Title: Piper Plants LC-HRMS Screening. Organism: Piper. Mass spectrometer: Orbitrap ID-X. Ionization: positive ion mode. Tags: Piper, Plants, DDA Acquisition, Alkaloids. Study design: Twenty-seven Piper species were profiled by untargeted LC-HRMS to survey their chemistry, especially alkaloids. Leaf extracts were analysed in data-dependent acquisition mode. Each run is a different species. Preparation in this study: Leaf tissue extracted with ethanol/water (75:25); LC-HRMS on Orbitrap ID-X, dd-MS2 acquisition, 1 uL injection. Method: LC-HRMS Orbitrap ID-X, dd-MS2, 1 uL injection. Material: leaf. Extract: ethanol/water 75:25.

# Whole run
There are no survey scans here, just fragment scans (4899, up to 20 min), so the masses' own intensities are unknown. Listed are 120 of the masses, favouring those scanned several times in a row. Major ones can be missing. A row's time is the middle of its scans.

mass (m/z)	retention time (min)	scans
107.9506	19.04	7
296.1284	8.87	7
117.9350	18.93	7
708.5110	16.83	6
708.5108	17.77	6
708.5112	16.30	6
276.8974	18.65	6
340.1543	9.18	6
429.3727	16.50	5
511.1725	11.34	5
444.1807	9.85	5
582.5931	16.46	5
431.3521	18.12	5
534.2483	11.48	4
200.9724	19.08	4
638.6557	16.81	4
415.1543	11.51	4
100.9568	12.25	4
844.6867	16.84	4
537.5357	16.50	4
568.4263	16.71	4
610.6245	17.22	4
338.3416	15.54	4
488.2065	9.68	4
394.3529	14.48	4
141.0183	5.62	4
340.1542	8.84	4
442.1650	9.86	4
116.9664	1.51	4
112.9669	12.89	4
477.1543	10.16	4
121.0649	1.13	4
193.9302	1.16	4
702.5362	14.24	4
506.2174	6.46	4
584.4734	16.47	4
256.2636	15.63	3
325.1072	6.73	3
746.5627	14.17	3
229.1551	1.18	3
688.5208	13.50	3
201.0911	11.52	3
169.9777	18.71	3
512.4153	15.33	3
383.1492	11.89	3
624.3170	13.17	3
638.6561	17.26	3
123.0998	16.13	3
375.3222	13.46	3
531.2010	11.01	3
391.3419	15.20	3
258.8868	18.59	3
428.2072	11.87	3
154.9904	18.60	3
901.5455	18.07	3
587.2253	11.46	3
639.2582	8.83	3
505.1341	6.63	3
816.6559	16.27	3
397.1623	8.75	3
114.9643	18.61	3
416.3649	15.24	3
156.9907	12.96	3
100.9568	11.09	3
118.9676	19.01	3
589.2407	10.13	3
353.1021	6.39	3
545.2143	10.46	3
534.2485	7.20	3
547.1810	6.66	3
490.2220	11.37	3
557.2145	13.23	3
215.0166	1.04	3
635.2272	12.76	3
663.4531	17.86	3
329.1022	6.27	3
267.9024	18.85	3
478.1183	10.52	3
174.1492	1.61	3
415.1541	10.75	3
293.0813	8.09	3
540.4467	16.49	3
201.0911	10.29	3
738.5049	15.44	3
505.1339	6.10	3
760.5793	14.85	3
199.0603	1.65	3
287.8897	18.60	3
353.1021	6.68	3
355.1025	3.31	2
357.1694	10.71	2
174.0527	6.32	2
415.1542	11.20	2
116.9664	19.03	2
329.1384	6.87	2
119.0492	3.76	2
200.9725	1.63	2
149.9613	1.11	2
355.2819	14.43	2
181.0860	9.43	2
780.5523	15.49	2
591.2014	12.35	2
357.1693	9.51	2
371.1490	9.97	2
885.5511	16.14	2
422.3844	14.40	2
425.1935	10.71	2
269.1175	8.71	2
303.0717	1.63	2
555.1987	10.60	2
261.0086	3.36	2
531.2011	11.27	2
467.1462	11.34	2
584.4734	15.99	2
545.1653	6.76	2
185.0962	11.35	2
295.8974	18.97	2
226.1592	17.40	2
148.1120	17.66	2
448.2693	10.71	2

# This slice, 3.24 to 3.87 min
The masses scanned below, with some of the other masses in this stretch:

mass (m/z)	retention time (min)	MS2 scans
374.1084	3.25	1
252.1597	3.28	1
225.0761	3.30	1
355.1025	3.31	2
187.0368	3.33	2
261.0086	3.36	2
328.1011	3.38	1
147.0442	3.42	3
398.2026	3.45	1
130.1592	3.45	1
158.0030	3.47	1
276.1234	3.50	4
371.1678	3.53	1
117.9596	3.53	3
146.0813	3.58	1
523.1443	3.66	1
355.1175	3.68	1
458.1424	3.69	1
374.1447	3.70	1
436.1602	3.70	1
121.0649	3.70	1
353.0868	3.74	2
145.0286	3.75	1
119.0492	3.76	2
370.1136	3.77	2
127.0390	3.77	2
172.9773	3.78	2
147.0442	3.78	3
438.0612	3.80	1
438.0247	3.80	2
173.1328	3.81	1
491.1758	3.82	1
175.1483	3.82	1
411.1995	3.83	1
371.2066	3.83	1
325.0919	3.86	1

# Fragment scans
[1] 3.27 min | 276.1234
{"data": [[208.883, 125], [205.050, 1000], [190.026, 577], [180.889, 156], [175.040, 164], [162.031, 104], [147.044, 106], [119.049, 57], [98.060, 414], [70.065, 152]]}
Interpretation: Ion C15H18NO4+, likely [M+H]+ of C15H17NO4; structure open. (p = 0.99).
Structure candidates for C15H17NO4 [M+H]+, most likely first: COc1cc2c(cc1C=CC(=O)N1CCCC1)OCO2, p=0.49; COc1cc(C=CC(=O)N2CCCC2)cc2c1OCO2, p=0.05; something else, p=0.46
Peaks: 205.050 C11H9O4+ (C4H9N lost); 190.026 C10H6O4+•; 175.040 C10H7O3+; 162.031 C9H6O3+•; 147.044 C9H7O2+; 119.049 C8H7O+; 98.060 C5H8NO+; 70.065 C4H8N+

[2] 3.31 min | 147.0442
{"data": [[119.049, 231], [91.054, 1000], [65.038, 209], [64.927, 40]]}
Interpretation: Ion formula C9H7O2+; adduct and structure open. (p = 1.00).
Peaks: 119.049 C8H7O+ (CO lost); 91.054 C7H7+ (C2O2 lost); 65.038 C5H5+ (C4H2O2 lost)

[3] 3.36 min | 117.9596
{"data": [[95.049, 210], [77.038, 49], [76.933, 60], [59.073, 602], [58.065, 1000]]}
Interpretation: Not annotated.

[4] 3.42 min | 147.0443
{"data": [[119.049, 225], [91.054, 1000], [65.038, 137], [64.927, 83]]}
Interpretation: Ion formula C9H7O2+; adduct and structure open. (p = 1.00).
Peaks: 119.049 C8H7O+ (CO lost); 91.054 C7H7+ (C2O2 lost); 65.038 C5H5+ (C4H2O2 lost)

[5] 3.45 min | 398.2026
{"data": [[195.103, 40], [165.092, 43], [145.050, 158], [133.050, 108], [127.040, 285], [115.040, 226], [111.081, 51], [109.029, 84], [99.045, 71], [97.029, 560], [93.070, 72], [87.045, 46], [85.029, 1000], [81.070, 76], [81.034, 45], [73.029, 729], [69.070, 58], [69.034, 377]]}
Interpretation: Ion C16H32NO10+, likely [M+NH4]+ of C16H28O10; structure open. (p = 0.94).
Structure candidates for C16H28O10 [M+NH4]+, most likely first: 3-Methyl-3-butenyl apiosyl-(1->6)-glucoside, C=C(C)CCOC1OC(COC2OCC(O)(CO)C2O)C(O)C(O)C1O, p=0.10; something else, p=0.90
Peaks: 145.050 C6H9O4+; 127.040 C6H7O3+; 115.040 C5H7O3+; 111.081 C7H11O+; 109.029 C6H5O2+; 99.045 C5H7O2+; 97.029 C5H5O2+; 93.070 C7H9+; 87.045 C4H7O2+; 85.029 C4H5O2+; 81.070 C6H9+; 81.034 C5H5O+; 73.029 C3H5O2+; 69.070 C5H9+; 69.034 C4H5O+

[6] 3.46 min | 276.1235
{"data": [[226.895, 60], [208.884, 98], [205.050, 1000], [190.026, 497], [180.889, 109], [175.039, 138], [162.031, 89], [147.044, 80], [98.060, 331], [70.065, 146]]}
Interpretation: Ion C15H18NO4+, likely [M+H]+ of C15H17NO4; structure open. (p = 0.98).
Structure candidates for C15H17NO4 [M+H]+, most likely first: COc1cc2c(cc1C=CC(=O)N1CCCC1)OCO2, p=0.49; COc1cc(C=CC(=O)N2CCCC2)cc2c1OCO2, p=0.05; something else, p=0.46
Peaks: 205.050 C11H9O4+ (C4H9N lost); 190.026 C10H6O4+•; 175.039 C10H7O3+; 147.044 C9H7O2+; 98.060 C5H8NO+; 70.065 C4H8N+

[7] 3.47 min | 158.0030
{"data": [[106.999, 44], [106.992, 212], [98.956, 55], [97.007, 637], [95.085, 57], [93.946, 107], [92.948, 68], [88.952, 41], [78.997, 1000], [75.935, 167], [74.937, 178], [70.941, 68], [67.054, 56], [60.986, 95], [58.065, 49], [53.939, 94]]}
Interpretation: No annotation.

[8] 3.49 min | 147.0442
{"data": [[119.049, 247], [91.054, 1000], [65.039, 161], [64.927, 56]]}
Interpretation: Ion formula C9H7O2+; adduct and structure open. (p = 1.00).
Peaks: 119.049 C8H7O+ (CO lost); 91.054 C7H7+ (C2O2 lost); 65.039 C5H5+ (C4H2O2 lost)

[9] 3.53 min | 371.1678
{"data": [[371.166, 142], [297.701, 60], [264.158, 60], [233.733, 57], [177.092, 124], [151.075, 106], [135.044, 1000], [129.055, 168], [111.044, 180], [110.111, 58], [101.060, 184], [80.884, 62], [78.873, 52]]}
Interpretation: By mass alone: 151.075 C9H11O2+, 129.055 C6H9O3+, 111.044 C6H7O2+, 101.060 C5H9O2+.

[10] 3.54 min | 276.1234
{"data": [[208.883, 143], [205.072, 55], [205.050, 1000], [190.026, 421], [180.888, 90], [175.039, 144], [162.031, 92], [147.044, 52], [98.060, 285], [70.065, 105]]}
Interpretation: Ion C15H18NO4+, likely [M+H]+ of C15H17NO4; structure open. (p = 0.98).
Structure candidates for C15H17NO4 [M+H]+, most likely first: COc1cc2c(cc1C=CC(=O)N1CCCC1)OCO2, p=0.49; COc1cc(C=CC(=O)N2CCCC2)cc2c1OCO2, p=0.05; something else, p=0.46
Peaks: 205.050 C11H9O4+ (C4H9N lost); 190.026 C10H6O4+•; 175.039 C10H7O3+; 147.044 C9H7O2+; 98.060 C5H8NO+; 70.065 C4H8N+

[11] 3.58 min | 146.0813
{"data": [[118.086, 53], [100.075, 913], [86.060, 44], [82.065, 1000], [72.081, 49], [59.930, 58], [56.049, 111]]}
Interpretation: Ion C6H12NO3+, likely [M+H]+ of C6H11NO3; structure open. (p = 0.99). Class: Carboxylic acids and derivatives.
Structure candidates for C6H11NO3 [M+H]+, most likely first: CN1CC(O)CC1C(=O)O, p=0.37; O=C(O)C1CCC(O)CN1, p=0.07; (4-hydroxy-1-methylpyrrolidin-2-yl) formate, CN1CC(O)CC1OC=O, p=0.04; something else, p=0.52
Peaks: 118.086 C5H12NO2+ (CO lost); 100.075 C5H10NO+ (CH2O2 lost); 86.060 C4H8NO+ (C2H4O2 lost); 82.065 C5H8N+ (CH2O2 + H2O lost); 72.081 C4H10N+ (C2H2O3 lost); 56.049 C3H6N+ (C3H6O3 lost)

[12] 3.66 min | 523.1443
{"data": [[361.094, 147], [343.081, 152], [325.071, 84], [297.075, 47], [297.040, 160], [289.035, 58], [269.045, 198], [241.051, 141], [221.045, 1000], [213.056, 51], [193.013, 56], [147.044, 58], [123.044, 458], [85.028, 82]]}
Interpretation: Ion C24H27O13+, likely [M+H]+ of C24H26O13; structure open.

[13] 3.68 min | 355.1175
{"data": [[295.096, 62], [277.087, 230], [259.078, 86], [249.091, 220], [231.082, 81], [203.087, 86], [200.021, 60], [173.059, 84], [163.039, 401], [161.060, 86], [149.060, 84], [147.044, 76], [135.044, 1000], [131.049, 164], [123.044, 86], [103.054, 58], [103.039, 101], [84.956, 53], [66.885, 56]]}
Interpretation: [M+H]+ of C20H18O6, probably Hinokinin, O=C1OCC(Cc2ccc3c(c2)OCO3)C1Cc1ccc2c(c1)OCO2. (p = 0.71). Class: Furanoid lignans.
Structure candidates for C20H18O6 [M+H]+, most likely first: Hinokinin, O=C1OCC(Cc2ccc3c(c2)OCO3)C1Cc1ccc2c(c1)OCO2, p=0.71; 4,5-bis(1,3-benzodioxol-5-ylmethyl)oxolan-3-one, O=C1COC(Cc2ccc3c(c2)OCO3)C1Cc1ccc2c(c1)OCO2, p=0.03; something else, p=0.26
Peaks: 295.096 C18H15O4+ (C2H4O2 lost); 249.091 C17H13O2+; 173.059 C11H9O2+; 163.039 C9H7O3+; 161.060 C10H9O2+; 149.060 C9H9O2+; 147.044 C9H7O2+; 135.044 C8H7O2+ methylenedioxybenzyl or methoxybenzoyl; 131.049 C9H7O+; 123.044 C7H7O2+ (piece *c1ccc2c(c1)OCO2); 103.054 C8H7+; 103.039 C4H7O3+

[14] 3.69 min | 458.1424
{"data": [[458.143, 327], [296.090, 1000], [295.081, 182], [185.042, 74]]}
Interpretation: Ion C21H25NNaO9+, likely [M+Na]+ of C21H25NO9; structure open. (p = 0.99). Class: Organooxygen compounds.
Structure candidates for C21H25NO9 [M+Na]+, most likely first: O=C(NCCc1ccc(O)cc1)c1cc(O)ccc1OC1OC(CO)C(O)C(O)C1O (in silico), p=0.15; something else, p=0.85
Peaks: 458.143 precursor; 296.090 C15H15NNaO4+; 295.081 C14H15O7+; 185.042 C6H10NaO5+

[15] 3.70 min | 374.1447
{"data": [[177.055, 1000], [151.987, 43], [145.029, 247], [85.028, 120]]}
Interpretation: Tentatively COc1cc(C=CC(=O)O)ccc1OC1OC(CO)C(O)C(O)C1O or a related isomer (C16H20O9, [M+NH4]+). (p = 0.58). Class: Organooxygen compounds.
Peaks: 177.055 C10H9O3+; 145.029 C9H5O2+; 85.028 C4H5O2+

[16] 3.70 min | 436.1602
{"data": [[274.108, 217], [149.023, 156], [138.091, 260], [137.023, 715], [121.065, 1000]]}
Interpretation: Comes out with scan 14, and together they fit one molecule, C21H25NO9, as [M+Na]+ there and [M+H]+ here. The ion is then C21H26NO9+.
Structure candidates for C21H25NO9 [M+H]+, most likely first: O=C(NCCc1ccc(O)cc1)c1cc(O)ccc1OC1OC(CO)C(O)C(O)C1O (in silico), p=0.10; something else, p=0.90
Peaks: 149.023 C8H5O3+; 138.091 C8H12NO+; 137.023 C7H5O3+; 121.065 C8H9O+

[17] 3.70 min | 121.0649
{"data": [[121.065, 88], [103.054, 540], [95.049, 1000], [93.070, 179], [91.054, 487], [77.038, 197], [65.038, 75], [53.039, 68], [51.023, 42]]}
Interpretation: Ion formula C8H9O+; adduct and structure open. Possibly formed in the source. (p = 1.00).
Peaks: 121.065 precursor; 103.054 C8H7+ (H2O lost); 95.049 C6H7O+ (C2H2 lost); 93.070 C7H9+ (CO lost); 91.054 C7H7+ (CH2O lost); 77.038 C6H5+ (C2H4O lost); 65.038 C5H5+ (C3H4O lost); 53.039 C4H5+ (C4H4O lost); 51.023 C4H3+ (C4H6O lost)

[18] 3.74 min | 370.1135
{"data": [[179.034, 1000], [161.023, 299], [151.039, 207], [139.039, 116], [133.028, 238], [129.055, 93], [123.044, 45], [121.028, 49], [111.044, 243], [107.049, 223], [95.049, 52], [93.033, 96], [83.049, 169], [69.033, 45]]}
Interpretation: Ion formula C16H20NO9+; adduct and structure open. (p = 1.00).
Peaks: 179.034 C9H7O4+; 161.023 C9H5O3+; 151.039 C8H7O3+; 139.039 C7H7O3+; 133.028 C8H5O2+; 129.055 C6H9O3+; 123.044 C7H7O2+; 121.028 C7H5O2+; 111.044 C6H7O2+; 107.049 C7H7O+; 95.049 C6H7O+; 93.033 C6H5O+; 83.049 C5H7O+; 69.033 C4H5O+

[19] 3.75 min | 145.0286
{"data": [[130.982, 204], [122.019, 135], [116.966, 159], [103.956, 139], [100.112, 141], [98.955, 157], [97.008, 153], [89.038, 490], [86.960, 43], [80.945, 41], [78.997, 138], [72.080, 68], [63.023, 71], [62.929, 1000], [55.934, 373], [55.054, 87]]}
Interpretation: Ion formula probably C9H5O2+. Some main peaks are unassigned, so the spectrum may be mixed.

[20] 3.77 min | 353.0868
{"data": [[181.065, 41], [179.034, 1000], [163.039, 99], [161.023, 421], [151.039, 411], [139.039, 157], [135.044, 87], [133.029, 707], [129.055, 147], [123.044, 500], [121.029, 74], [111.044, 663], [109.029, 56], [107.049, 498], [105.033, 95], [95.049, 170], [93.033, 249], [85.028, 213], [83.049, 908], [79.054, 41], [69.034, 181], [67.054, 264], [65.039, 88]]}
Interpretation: Ion C16H17O9+, likely [M+H]+ of C16H16O9; structure open. (p = 0.84).
Structure candidates for C16H16O9 [M+H]+, most likely first: Chlorogenoquinone (Not validated), O=C(C=CC1=CC(=O)C(=O)C=C1)OC1CC(O)(C(=O)O)CC(O)C1O, p=0.15; something else, p=0.85
Peaks: 181.065 C13H9O+; 179.034 C9H7O4+; 163.039 C9H7O3+; 161.023 C9H5O3+; 151.039 C8H7O3+; 139.039 C7H7O3+; 135.044 C8H7O2+; 133.029 C8H5O2+; 129.055 C6H9O3+; 123.044 C7H7O2+; 121.029 C7H5O2+; 111.044 C6H7O2+; 109.029 C6H5O2+; 107.049 C7H7O+; 105.033 C7H5O+; 95.049 C6H7O+; 93.033 C6H5O+; 85.028 C4H5O2+; 83.049 C5H7O+; 79.054 C6H7+; 69.034 C4H5O+; 67.054 C5H7+; 65.039 C5H5+

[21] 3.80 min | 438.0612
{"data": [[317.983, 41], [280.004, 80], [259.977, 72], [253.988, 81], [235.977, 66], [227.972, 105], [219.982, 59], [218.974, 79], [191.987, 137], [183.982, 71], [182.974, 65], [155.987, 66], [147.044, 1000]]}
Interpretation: Ion formula probably C17H18N3O7P2+. (p = 0.60).
Peaks: 280.004 C10H8N3O3P2+; 253.988 C8H6N3O3P2+; 227.972 C6H4N3O3P2+

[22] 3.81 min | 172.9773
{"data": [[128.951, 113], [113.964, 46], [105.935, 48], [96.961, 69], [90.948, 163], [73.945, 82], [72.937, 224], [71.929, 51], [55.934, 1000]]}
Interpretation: Reads as inorganic or metal-containing ion. (p = 0.80)

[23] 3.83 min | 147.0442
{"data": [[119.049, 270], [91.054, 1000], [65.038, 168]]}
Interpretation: Ion formula C9H7O2+; adduct and structure open. (p = 1.00).
Peaks: 119.049 C8H7O+ (CO lost); 91.054 C7H7+ (C2O2 lost); 65.038 C5H5+ (C4H2O2 lost)

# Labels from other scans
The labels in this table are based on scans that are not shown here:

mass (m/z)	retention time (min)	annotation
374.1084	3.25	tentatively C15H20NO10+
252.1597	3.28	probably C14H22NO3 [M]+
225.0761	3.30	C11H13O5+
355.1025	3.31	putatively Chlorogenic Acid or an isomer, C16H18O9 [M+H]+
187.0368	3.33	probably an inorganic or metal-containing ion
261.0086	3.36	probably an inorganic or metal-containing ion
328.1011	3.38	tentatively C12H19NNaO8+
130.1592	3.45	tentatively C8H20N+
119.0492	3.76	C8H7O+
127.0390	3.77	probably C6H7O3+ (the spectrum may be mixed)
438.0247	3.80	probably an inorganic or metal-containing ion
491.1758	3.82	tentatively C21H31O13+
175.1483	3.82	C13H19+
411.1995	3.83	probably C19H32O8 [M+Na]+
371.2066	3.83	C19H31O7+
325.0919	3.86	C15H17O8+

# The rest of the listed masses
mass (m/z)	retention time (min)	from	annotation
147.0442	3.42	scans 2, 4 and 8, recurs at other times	C9H7O2+ (perhaps background, or a peak's tail)
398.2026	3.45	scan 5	probably C16H28O10 [M+NH4]+
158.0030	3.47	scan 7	unknown
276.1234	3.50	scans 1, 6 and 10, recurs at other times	probably C15H17NO4 [M+H]+ (perhaps background, or a peak's tail)
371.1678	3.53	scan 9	unknown
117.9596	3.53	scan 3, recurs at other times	unknown (perhaps background, or a peak's tail)
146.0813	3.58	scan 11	probably C6H11NO3 [M+H]+
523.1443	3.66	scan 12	probably C24H26O13 [M+H]+
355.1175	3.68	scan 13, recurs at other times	likely Hinokinin, C20H18O6 [M+H]+ (perhaps background, or a peak's tail)
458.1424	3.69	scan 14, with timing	probably [M+Na]+ of the molecule that gives 436.1602 (C21H25NO9)
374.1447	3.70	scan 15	tentatively COc1cc(C=CC(=O)O)ccc1OC1OC(CO)C(O)C(O)C1O or an isomer, C16H20O9 [M+NH4]+
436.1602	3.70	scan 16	probably C21H25NO9 [M+H]+
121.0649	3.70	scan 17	C8H9O+
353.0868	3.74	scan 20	probably C16H16O9 [M+H]+
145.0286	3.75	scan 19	tentatively C9H5O2+ (the spectrum may be mixed)
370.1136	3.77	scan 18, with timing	probably [M+NH4]+ of the molecule that gives 353.0868 (C16H16O9)
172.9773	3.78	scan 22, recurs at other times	probably an inorganic or metal-containing ion (perhaps background, or a peak's tail)
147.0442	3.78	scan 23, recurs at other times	C9H7O2+ (perhaps background, or a peak's tail)
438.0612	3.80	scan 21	tentatively C17H18N3O7P2+
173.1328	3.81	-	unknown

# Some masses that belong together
- At 3.70 min, 2 masses probably come from one molecule, C21H25NO9: 436.1602 [M+H]+ and 458.1424 [M+Na]+.
- At 3.74 min, 2 masses probably come from one molecule, C16H16O9: 353.0868 [M+H]+ and 370.1136 [M+NH4]+.